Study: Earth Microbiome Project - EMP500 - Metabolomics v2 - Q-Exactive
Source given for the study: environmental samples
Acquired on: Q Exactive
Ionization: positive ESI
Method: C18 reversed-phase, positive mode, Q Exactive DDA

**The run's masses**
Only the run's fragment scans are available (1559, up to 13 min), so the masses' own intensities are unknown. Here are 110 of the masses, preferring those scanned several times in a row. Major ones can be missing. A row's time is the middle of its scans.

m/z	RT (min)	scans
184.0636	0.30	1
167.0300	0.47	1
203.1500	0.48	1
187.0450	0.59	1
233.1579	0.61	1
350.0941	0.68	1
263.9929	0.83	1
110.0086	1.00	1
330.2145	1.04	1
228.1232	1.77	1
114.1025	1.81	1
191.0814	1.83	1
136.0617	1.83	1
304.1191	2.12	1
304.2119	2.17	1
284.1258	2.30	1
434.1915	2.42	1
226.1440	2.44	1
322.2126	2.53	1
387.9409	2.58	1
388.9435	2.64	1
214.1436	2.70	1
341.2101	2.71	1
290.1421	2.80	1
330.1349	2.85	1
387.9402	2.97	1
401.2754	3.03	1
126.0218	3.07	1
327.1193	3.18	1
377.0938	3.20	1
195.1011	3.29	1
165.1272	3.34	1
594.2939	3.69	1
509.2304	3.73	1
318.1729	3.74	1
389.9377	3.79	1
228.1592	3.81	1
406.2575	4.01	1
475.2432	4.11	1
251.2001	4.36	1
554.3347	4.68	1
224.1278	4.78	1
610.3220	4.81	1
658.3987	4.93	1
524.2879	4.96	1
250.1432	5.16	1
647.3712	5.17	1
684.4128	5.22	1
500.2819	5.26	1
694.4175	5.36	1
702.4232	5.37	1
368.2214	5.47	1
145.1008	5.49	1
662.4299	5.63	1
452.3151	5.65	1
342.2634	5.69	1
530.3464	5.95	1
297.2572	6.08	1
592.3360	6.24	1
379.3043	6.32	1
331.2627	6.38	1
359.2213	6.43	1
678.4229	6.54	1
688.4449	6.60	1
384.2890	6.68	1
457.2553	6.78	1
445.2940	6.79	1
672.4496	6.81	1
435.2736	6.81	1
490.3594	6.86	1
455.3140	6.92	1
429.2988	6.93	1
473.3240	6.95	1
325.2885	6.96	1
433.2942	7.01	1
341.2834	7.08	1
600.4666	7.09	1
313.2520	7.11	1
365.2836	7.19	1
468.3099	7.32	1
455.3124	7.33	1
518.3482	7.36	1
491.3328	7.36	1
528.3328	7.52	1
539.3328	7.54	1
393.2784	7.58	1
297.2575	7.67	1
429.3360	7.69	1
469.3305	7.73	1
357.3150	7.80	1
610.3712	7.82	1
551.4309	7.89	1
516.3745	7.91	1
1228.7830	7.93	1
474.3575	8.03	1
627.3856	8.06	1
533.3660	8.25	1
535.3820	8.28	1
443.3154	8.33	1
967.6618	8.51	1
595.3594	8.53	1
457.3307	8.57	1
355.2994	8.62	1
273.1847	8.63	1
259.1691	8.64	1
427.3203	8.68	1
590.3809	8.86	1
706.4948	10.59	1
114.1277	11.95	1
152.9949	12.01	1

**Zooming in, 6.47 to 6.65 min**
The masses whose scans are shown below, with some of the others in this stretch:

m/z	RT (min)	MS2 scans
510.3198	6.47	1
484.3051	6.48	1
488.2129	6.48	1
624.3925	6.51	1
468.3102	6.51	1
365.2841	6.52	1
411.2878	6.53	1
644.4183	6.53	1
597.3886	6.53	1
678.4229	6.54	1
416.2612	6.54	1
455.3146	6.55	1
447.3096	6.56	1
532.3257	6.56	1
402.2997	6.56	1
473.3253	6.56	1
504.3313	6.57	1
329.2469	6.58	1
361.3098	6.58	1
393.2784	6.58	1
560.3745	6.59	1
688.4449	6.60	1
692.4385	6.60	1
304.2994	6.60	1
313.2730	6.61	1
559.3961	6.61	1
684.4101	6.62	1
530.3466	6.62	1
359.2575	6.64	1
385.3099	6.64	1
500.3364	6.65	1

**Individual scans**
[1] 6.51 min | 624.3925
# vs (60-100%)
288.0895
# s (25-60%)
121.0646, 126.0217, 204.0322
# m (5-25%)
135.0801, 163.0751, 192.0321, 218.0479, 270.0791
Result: Low-mass fragments fit 135.0801 C9H11O+, 121.0646 C8H9O+. Tentative formulas, best first: C34H58NO7S+, score 0.12.

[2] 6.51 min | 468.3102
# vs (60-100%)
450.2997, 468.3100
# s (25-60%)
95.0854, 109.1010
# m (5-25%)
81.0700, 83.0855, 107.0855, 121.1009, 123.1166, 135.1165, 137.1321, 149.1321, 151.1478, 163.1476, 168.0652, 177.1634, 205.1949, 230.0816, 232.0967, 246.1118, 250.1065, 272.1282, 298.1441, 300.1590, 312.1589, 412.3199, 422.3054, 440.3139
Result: Composition C29H42NO4+; not identified further. Confidence 0.99.
Peak formulas, by exact mass: 81.0700 C6H9+ | 83.0855 C6H11+ | 95.0854 C7H11+ | 107.0855 C8H11+ | 109.1010 C8H13+ | 137.1321 C10H17+ | 149.1321 C11H17+ | 151.1478 C11H19+ | 163.1476 C12H19+ | 168.0652 C8H10NO3+ | 177.1634 C13H21+ | 205.1949 C15H25+ | 230.0816 C13H12NO3+ | 232.0967 C13H14NO3+ | 246.1118 C14H16NO3+ | 250.1065 C13H16NO4+ | 272.1282 C16H18NO3+ | 298.1441 C18H20NO3+ | 300.1590 C18H22NO3+ | 312.1589 C19H22NO3+ | 412.3199 C27H42NO2+ | 422.3054 C28H40NO2+ | 440.3139 C28H42NO3+ | 450.2997 C29H40NO3+ | 468.3100 precursor

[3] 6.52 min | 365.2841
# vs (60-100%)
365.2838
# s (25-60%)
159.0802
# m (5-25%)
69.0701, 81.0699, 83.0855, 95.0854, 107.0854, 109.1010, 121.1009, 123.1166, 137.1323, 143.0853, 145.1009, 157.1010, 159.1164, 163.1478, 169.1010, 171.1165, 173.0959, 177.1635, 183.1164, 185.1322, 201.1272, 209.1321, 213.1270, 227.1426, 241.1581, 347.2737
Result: Ion formula probably C26H37O+. Confidence 0.77.
Peak formulas, by exact mass: 69.0701 C5H9+ | 81.0699 C6H9+ | 83.0855 C6H11+ | 95.0854 C7H11+ | 107.0854 C8H11+ | 109.1010 C8H13+ | 137.1323 C10H17+ | 143.0853 C11H11+ | 145.1009 C11H13+ | 157.1010 C12H13+ | 159.0802 C11H11O+ | 159.1164 C12H15+ | 163.1478 C12H19+ | 169.1010 C13H13+ | 171.1165 C13H15+ | 173.0959 C12H13O+ | 177.1635 C13H21+ | 183.1164 C14H15+ | 185.1322 C14H17+ | 201.1272 C14H17O+ | 209.1321 C16H17+ | 213.1270 C15H17O+ | 227.1426 C16H19O+ | 241.1581 C17H21O+ | 347.2737 C26H35+ | 365.2838 precursor

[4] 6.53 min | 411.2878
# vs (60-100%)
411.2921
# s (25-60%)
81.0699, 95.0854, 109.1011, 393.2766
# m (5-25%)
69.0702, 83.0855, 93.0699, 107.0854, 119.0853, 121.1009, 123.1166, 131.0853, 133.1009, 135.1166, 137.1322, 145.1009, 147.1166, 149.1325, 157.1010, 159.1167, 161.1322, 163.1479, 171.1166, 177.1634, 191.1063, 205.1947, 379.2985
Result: Mass differences fit H2O to 393.2766. Tentative formulas, best first: C19H43N2O5S+, score 0.79. The first would be C19H42N2O5S as [M+H]+. Assuming C19H43N2O5S+: fragment formulas: 393.2766 C19H41N2O4S+, 205.1947 C15H25+, 191.1063 C12H15O2+, 177.1634 C13H21+, 171.1166 C13H15+, 163.1479 C12H19+, 161.1322 C12H17+, 159.1167 C12H15+, 157.1010 C12H13+, 149.1325 C11H17+, 147.1166 C11H15+, 145.1009 C11H13+, 137.1322 C10H17+, 131.0853 C10H11+, 119.0853 C9H11+, 109.1011 C8H13+, 107.0854 C8H11+, 95.0854 C7H11+, 93.0699 C7H9+, 83.0855 C6H11+, 81.0699 C6H9+, 69.0702 C5H9+.

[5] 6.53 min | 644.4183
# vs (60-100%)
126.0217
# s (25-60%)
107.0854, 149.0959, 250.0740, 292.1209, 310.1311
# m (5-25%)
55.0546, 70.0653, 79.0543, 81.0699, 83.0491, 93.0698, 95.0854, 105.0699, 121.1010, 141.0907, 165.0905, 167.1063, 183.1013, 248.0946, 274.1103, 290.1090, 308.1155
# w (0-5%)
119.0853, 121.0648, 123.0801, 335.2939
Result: Ion formula probably C34H62NO8S+. Another ion of the same compound would help confirm this. Confidence 0.72.
Peak formulas, by exact mass: 55.0546 C4H7+ | 70.0653 C4H8N+ | 79.0543 C6H7+ | 81.0699 C6H9+ | 83.0491 C5H7O+ | 93.0698 C7H9+ | 95.0854 C7H11+ | 105.0699 C8H9+ | 107.0854 C8H11+ | 119.0853 C9H11+ | 121.0648 C8H9O+ | 123.0801 C8H11O+ | 126.0217 C2H8NO3S+ | 141.0907 C8H13O2+ | 149.0959 C10H13O+ | 165.0905 C10H13O2+ | 167.1063 C10H15O2+ | 183.1013 C10H15O3+ | 248.0946 C10H18NO4S+ | 250.0740 C9H16NO5S+ | 274.1103 C12H20NO4S+ | 292.1209 C12H22NO5S+ | 308.1155 C12H22NO6S+ | 310.1311 C12H24NO6S+ | 335.2939 C22H39O2+

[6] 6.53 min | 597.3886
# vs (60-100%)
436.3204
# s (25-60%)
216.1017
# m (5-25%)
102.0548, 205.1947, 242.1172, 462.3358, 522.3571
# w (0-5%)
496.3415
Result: Ion formula probably C35H53N2O6+. Confidence 0.58.
Peak formulas, by exact mass: 102.0548 C4H8NO2+ | 205.1947 C15H25+ | 216.1017 C13H14NO2+ | 242.1172 C15H16NO2+ | 436.3204 C29H42NO2+ | 462.3358 C31H44NO2+ | 496.3415 C31H46NO4+ | 522.3571 C33H48NO4+

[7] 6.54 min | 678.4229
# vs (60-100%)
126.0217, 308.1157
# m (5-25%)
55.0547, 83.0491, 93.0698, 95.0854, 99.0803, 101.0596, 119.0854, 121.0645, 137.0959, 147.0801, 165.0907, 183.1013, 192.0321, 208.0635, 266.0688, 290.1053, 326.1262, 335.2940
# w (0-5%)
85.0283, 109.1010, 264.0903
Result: Ion formula probably C34H64NO10S+. Confidence 0.65.
Peak formulas, by exact mass: 55.0547 C4H7+ | 83.0491 C5H7O+ | 85.0283 C4H5O2+ | 93.0698 C7H9+ | 95.0854 C7H11+ | 99.0803 C6H11O+ | 101.0596 C5H9O2+ | 109.1010 C8H13+ | 119.0854 C9H11+ | 121.0645 C8H9O+ | 126.0217 C2H8NO3S+ | 137.0959 C9H13O+ | 147.0801 C10H11O+ | 165.0907 C10H13O2+ | 183.1013 C10H15O3+ | 192.0321 C6H10NO4S+ | 208.0635 C7H14NO4S+ | 264.0903 C10H18NO5S+ | 266.0688 C9H16NO6S+ | 290.1053 C12H20NO5S+ | 308.1157 C12H22NO6S+ | 326.1262 C12H24NO7S+ | 335.2940 C22H39O2+

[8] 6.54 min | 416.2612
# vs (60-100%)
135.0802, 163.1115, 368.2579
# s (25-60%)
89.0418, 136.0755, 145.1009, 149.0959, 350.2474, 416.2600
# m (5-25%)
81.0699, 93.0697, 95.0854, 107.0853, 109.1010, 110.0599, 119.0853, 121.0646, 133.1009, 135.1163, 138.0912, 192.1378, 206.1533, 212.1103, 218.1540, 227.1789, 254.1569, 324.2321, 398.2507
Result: Ion formula probably C25H38NO2S+. Confidence 0.72.
Peak formulas, by exact mass: 81.0699 C6H9+ | 89.0418 C4H9S+ | 93.0697 C7H9+ | 95.0854 C7H11+ | 107.0853 C8H11+ | 109.1010 C8H13+ | 110.0599 C6H8NO+ | 119.0853 C9H11+ | 121.0646 C8H9O+ | 135.0802 C9H11O+ | 136.0755 C8H10NO+ | 138.0912 C8H12NO+ | 145.1009 C11H13+ | 149.0959 C10H13O+ | 163.1115 C11H15O+ | 192.1378 C12H18NO+ | 206.1533 C13H20NO+ | 212.1103 C11H18NOS+ | 218.1540 C14H20NO+ | 227.1789 C17H23+ | 254.1569 C14H24NOS+ | 324.2321 C22H30NO+ | 350.2474 C24H32NO+ | 368.2579 C24H34NO2+ | 398.2507 C25H36NOS+ | 416.2600 precursor

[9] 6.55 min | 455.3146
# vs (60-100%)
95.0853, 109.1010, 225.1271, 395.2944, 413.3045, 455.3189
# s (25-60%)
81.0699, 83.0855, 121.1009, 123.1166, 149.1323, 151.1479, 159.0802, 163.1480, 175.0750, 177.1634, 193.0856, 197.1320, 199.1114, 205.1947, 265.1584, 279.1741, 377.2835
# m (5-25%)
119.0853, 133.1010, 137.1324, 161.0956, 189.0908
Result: Mass differences fit C2H2O to 413.3045, C2H4O2 to 395.2944. Tentative formulas, best first: C29H43O4+, score 0.90. Assuming C29H43O4+: fragments: 413.3045 C27H41O3+, 395.2944 C27H39O2+, 377.2835 C27H37O+, 279.1741 C20H23O+, 265.1584 C19H21O+, 225.1271 C16H17O+, 205.1947 C15H25+, 199.1114 C14H15O+, 197.1320 C15H17+, 193.0856 C11H13O3+, 189.0908 C12H13O2+, 177.1634 C13H21+, 175.0750 C11H11O2+, 163.1480 C12H19+, 161.0956 C11H13O+, 159.0802 C11H11O+, 151.1479 C11H19+, 149.1323 C11H17+, 137.1324 C10H17+, 119.0853 C9H11+, 109.1010 C8H13+, 95.0853 C7H11+, 83.0855 C6H11+, 81.0699 C6H9+.

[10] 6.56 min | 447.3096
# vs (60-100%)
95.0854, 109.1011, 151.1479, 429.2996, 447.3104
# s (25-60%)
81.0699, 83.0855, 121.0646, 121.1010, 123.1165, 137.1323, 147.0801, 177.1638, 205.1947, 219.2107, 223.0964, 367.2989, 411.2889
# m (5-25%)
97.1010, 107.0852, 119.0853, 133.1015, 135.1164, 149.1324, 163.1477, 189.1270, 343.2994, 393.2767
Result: Composition C27H43O5+; not identified further. Confidence 0.99.
Peak formulas, by exact mass: 81.0699 C6H9+ | 83.0855 C6H11+ | 95.0854 C7H11+ | 97.1010 C7H13+ | 107.0852 C8H11+ | 109.1011 C8H13+ | 119.0853 C9H11+ | 121.0646 C8H9O+ | 137.1323 C10H17+ | 147.0801 C10H11O+ | 149.1324 C11H17+ | 151.1479 C11H19+ | 163.1477 C12H19+ | 177.1638 C13H21+ | 189.1270 C13H17O+ | 205.1947 C15H25+ | 219.2107 C16H27+ | 223.0964 C12H15O4+ | 343.2994 C24H39O+ | 367.2989 C26H39O+ | 393.2767 C27H37O2+ | 411.2889 C27H39O3+ | 429.2996 C27H41O4+ | 447.3104 precursor

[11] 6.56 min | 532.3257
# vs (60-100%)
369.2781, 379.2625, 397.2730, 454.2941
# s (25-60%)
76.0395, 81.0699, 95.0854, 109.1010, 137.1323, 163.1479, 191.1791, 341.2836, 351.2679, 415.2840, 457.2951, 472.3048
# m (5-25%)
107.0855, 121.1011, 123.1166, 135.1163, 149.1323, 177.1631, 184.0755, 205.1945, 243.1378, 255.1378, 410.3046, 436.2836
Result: C30H46NO7+; most likely C30H45NO7 as [M+H]+. No structure assigned. Confidence 0.87.
Peak formulas, by exact mass: 76.0395 C2H6NO2+ | 81.0699 C6H9+ | 95.0854 C7H11+ | 107.0855 C8H11+ | 109.1010 C8H13+ | 137.1323 C10H17+ | 149.1323 C11H17+ | 163.1479 C12H19+ | 177.1631 C13H21+ | 184.0755 C12H10NO+ | 191.1791 C14H23+ | 205.1945 C15H25+ | 243.1378 C16H19O2+ | 255.1378 C17H19O2+ | 341.2836 C24H37O+ | 351.2679 C25H35O+ | 369.2781 C25H37O2+ | 379.2625 C26H35O2+ | 397.2730 C26H37O3+ | 410.3046 C27H40NO2+ | 415.2840 C26H39O4+ | 436.2836 C28H38NO3+ | 454.2941 C28H40NO4+ | 457.2951 C28H41O5+ | 472.3048 C28H42NO5+

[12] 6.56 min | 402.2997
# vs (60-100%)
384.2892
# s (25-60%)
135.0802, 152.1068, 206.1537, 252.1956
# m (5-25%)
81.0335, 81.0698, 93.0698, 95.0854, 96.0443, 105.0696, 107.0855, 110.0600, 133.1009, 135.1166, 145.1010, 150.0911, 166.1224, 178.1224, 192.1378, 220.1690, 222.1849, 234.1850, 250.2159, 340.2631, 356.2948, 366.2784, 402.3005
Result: Composition C25H40NO3+; not identified further. Confidence 1.00.
Peak formulas, by exact mass: 81.0335 C5H5O+ | 81.0698 C6H9+ | 93.0698 C7H9+ | 95.0854 C7H11+ | 96.0443 C5H6NO+ | 105.0696 C8H9+ | 107.0855 C8H11+ | 110.0600 C6H8NO+ | 135.0802 C9H11O+ | 145.1010 C11H13+ | 150.0911 C9H12NO+ | 152.1068 C9H14NO+ | 166.1224 C10H16NO+ | 178.1224 C11H16NO+ | 192.1378 C12H18NO+ | 206.1537 C13H20NO+ | 220.1690 C14H22NO+ | 222.1849 C14H24NO+ | 234.1850 C15H24NO+ | 250.2159 C16H28NO+ | 252.1956 C15H26NO2+ | 340.2631 C23H34NO+ | 356.2948 C24H38NO+ | 366.2784 C25H36NO+ | 384.2892 C25H38NO2+ | 402.3005 precursor

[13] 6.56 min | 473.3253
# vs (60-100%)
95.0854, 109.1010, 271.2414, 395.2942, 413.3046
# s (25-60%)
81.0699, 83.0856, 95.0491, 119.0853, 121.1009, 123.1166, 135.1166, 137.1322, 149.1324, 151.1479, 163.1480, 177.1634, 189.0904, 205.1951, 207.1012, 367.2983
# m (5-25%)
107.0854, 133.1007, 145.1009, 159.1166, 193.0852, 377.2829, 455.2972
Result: Ion formula probably C29H45O5+. Confidence 0.79.
Peak formulas, by exact mass: 81.0699 C6H9+ | 83.0856 C6H11+ | 95.0491 C6H7O+ | 95.0854 C7H11+ | 107.0854 C8H11+ | 109.1010 C8H13+ | 119.0853 C9H11+ | 137.1322 C10H17+ | 145.1009 C11H13+ | 149.1324 C11H17+ | 151.1479 C11H19+ | 159.1166 C12H15+ | 163.1480 C12H19+ | 177.1634 C13H21+ | 189.0904 C12H13O2+ | 193.0852 C11H13O3+ | 205.1951 C15H25+ | 207.1012 C12H15O3+ | 271.2414 C20H31+ | 367.2983 C26H39O+ | 377.2829 C27H37O+ | 395.2942 C27H39O2+ | 413.3046 C27H41O3+

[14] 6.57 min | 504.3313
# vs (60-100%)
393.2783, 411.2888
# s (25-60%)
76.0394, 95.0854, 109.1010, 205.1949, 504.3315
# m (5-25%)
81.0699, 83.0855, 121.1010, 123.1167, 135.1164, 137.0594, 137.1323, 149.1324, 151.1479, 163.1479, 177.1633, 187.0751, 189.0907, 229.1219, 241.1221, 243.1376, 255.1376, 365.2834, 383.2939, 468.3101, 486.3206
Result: Composition C29H46NO6+; not identified further. Confidence 1.00.
Peak formulas, by exact mass: 76.0394 C2H6NO2+ | 81.0699 C6H9+ | 83.0855 C6H11+ | 95.0854 C7H11+ | 109.1010 C8H13+ | 137.0594 C8H9O2+ | 137.1323 C10H17+ | 149.1324 C11H17+ | 151.1479 C11H19+ | 163.1479 C12H19+ | 177.1633 C13H21+ | 187.0751 C12H11O2+ | 189.0907 C12H13O2+ | 205.1949 C15H25+ | 229.1219 C15H17O2+ | 241.1221 C16H17O2+ | 243.1376 C16H19O2+ | 255.1376 C17H19O2+ | 365.2834 C26H37O+ | 383.2939 C26H39O2+ | 393.2783 C27H37O2+ | 411.2888 C27H39O3+ | 468.3101 C29H42NO4+ | 486.3206 C29H44NO5+ | 504.3315 precursor

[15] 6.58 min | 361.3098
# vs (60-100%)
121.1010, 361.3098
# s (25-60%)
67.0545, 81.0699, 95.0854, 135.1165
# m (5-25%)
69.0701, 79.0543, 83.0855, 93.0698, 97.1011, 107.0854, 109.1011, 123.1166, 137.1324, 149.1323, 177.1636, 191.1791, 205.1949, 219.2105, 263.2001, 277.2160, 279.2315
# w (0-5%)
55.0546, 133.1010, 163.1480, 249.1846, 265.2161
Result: Tentatively the lipid FA 24:3;O (C24H42O3, [M+H-H2O]+). Confidence 0.58.
Peak formulas, by exact mass: 55.0546 C4H7+ | 67.0545 C5H7+ | 69.0701 C5H9+ | 79.0543 C6H7+ | 81.0699 C6H9+ | 83.0855 C6H11+ | 93.0698 C7H9+ | 95.0854 C7H11+ | 97.1011 C7H13+ | 107.0854 C8H11+ | 109.1011 C8H13+ | 137.1324 C10H17+ | 149.1323 C11H17+ | 163.1480 C12H19+ | 177.1636 C13H21+ | 191.1791 C14H23+ | 205.1949 C15H25+ | 219.2105 C16H27+ | 249.1846 C16H25O2+ | 263.2001 C17H27O2+ | 265.2161 C17H29O2+ | 277.2160 C18H29O2+ | 279.2315 C18H31O2+ | 361.3098 precursor

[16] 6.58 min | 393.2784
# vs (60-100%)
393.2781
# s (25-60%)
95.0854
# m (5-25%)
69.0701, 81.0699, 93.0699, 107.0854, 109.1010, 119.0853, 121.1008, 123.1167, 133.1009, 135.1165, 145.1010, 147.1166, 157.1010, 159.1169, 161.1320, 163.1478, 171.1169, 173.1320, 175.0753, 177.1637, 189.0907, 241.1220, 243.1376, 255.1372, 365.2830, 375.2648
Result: Composition C27H37O2+; not identified further. Confidence 0.93.
Peak formulas, by exact mass: 69.0701 C5H9+ | 81.0699 C6H9+ | 93.0699 C7H9+ | 95.0854 C7H11+ | 107.0854 C8H11+ | 109.1010 C8H13+ | 119.0853 C9H11+ | 145.1010 C11H13+ | 147.1166 C11H15+ | 157.1010 C12H13+ | 159.1169 C12H15+ | 161.1320 C12H17+ | 163.1478 C12H19+ | 171.1169 C13H15+ | 173.1320 C13H17+ | 175.0753 C11H11O2+ | 177.1637 C13H21+ | 189.0907 C12H13O2+ | 241.1220 C16H17O2+ | 243.1376 C16H19O2+ | 255.1372 C17H19O2+ | 365.2830 C26H37O+ | 393.2781 precursor

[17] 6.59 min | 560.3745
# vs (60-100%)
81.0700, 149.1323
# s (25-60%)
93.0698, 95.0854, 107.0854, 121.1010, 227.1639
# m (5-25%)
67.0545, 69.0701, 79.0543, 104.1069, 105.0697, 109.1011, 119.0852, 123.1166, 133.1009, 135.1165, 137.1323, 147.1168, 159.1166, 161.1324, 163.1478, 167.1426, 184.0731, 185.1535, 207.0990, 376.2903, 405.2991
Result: Low-mass fragments fit 167.1426 C11H19O+, 163.1478 C12H19+, 161.1324 C12H17+, 159.1166 C12H15+, 149.1323 C11H17+, 147.1168 C11H15+, 137.1323 C10H17+, 119.0852 C9H11+, 109.1011 C8H13+, 107.0854 C8H11+, 105.0697 C8H9+, 104.1069 C5H14NO+, 95.0854 C7H11+, 93.0698 C7H9+, 81.0700 C6H9+, 79.0543 C6H7+, 69.0701 C5H9+, 67.0545 C5H7+. Tentative formulas, best first: C36H50NO4+, score 0.18.

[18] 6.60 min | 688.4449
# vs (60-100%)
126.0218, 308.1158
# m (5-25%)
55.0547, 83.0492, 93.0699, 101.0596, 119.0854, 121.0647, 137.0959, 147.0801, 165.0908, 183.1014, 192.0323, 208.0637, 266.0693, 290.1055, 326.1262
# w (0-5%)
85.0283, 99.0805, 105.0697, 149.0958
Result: Tentative formulas, best first: C36H66NO9S+, score 0.71. Assuming C36H66NO9S+: peaks explained: 326.1262 C12H24NO7S+, 308.1158 C12H22NO6S+, 290.1055 C12H20NO5S+, 266.0693 C9H16NO6S+, 208.0637 C7H14NO4S+, 192.0323 C6H10NO4S+, 183.1014 C10H15O3+, 165.0908 C10H13O2+, 149.0958 C10H13O+, 147.0801 C10H11O+, 137.0959 C9H13O+, 121.0647 C8H9O+, 119.0854 C9H11+, 105.0697 C8H9+, 101.0596 C5H9O2+, 99.0805 C6H11O+, 93.0699 C7H9+, 85.0283 C4H5O2+, 83.0492 C5H7O+, 55.0547 C4H7+.

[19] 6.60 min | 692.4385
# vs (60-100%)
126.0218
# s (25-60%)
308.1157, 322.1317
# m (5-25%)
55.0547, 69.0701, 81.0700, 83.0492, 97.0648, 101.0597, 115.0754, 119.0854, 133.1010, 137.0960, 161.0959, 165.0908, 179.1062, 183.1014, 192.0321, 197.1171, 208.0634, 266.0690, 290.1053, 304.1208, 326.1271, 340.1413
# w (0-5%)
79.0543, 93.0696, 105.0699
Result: Low-mass fragments fit 137.0960 C9H13O+, 119.0854 C9H11+, 115.0754 C6H11O2+, 101.0597 C5H9O2+, 97.0648 C6H9O+, 83.0492 C5H7O+, 81.0700 C6H9+, 69.0701 C5H9+, 55.0547 C4H7+.

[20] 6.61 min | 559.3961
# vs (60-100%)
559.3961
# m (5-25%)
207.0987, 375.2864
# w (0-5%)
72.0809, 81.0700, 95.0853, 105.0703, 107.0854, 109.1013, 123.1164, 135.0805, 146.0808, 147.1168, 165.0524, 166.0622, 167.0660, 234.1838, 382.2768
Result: Low-mass fragments fit 147.1168 C11H15+, 146.0808 C6H12NO3+, 135.0805 C9H11O+, 109.1013 C8H13+, 107.0854 C8H11+, 95.0853 C7H11+, 81.0700 C6H9+, 72.0809 C4H10N+.

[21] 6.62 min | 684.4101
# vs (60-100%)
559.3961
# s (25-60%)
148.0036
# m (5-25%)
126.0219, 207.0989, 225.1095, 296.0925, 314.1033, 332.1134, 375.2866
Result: Ion formula probably C34H63NNaO9S+. Another ion of the same compound would help confirm this. Confidence 0.66.
Peak formulas, by exact mass: 126.0219 C2H8NO3S+ | 207.0989 C10H16NaO3+ | 225.1095 C10H18NaO4+ | 314.1033 C12H21NNaO5S+ | 375.2866 C22H40NaO3+ | 559.3961 C32H56NaO6+

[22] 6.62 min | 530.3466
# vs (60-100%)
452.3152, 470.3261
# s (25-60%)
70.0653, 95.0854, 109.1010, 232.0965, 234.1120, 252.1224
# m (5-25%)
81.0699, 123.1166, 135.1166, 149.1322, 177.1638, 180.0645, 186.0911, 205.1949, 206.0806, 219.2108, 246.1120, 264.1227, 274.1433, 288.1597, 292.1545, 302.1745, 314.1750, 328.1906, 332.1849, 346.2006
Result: C31H48NO6+; most likely C31H47NO6 as [M+H]+. No structure assigned. Confidence 0.97.
Peak formulas, by exact mass: 70.0653 C4H8N+ | 81.0699 C6H9+ | 95.0854 C7H11+ | 109.1010 C8H13+ | 149.1322 C11H17+ | 177.1638 C13H21+ | 180.0645 C9H10NO3+ | 186.0911 C12H12NO+ | 205.1949 C15H25+ | 206.0806 C11H12NO3+ | 219.2108 C16H27+ | 232.0965 C13H14NO3+ | 234.1120 C13H16NO3+ | 246.1120 C14H16NO3+ | 252.1224 C13H18NO4+ | 264.1227 C14H18NO4+ | 274.1433 C16H20NO3+ | 288.1597 C17H22NO3+ | 292.1545 C16H22NO4+ | 302.1745 C18H24NO3+ | 314.1750 C19H24NO3+ | 328.1906 C20H26NO3+ | 332.1849 C19H26NO4+ | 346.2006 C20H28NO4+ | 452.3152 C29H42NO3+ | 470.3261 C29H44NO4+

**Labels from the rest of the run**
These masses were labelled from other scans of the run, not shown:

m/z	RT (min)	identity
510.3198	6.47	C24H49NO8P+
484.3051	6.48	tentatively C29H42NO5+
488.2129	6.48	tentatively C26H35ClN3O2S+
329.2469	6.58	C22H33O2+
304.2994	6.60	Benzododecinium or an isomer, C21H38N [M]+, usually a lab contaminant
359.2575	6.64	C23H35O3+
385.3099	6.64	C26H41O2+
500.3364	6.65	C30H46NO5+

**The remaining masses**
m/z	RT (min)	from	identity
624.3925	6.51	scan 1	unknown
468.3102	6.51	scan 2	C29H42NO4+
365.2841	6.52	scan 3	tentatively C26H37O+
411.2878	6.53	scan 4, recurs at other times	unknown (perhaps background, or a peak's tail)
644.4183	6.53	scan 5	tentatively C34H62NO8S+
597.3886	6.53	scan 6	tentatively C35H53N2O6+
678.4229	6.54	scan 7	tentatively C34H64NO10S+
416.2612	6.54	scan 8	tentatively C25H38NO2S+
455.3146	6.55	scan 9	unknown
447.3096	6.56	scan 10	C27H43O5+
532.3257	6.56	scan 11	probably C30H45NO7 [M+H]+
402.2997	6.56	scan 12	C25H40NO3+
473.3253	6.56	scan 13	tentatively C29H45O5+
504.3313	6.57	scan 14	C29H46NO6+
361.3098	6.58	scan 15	tentatively FA 24:3;O, C24H42O3 [M+H-H2O]+
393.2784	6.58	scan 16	C27H37O2+
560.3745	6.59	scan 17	unknown
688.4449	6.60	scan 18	unknown
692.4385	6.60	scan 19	unknown
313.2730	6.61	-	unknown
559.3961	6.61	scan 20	unknown
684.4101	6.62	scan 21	tentatively C34H63NNaO9S+
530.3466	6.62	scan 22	probably C31H47NO6 [M+H]+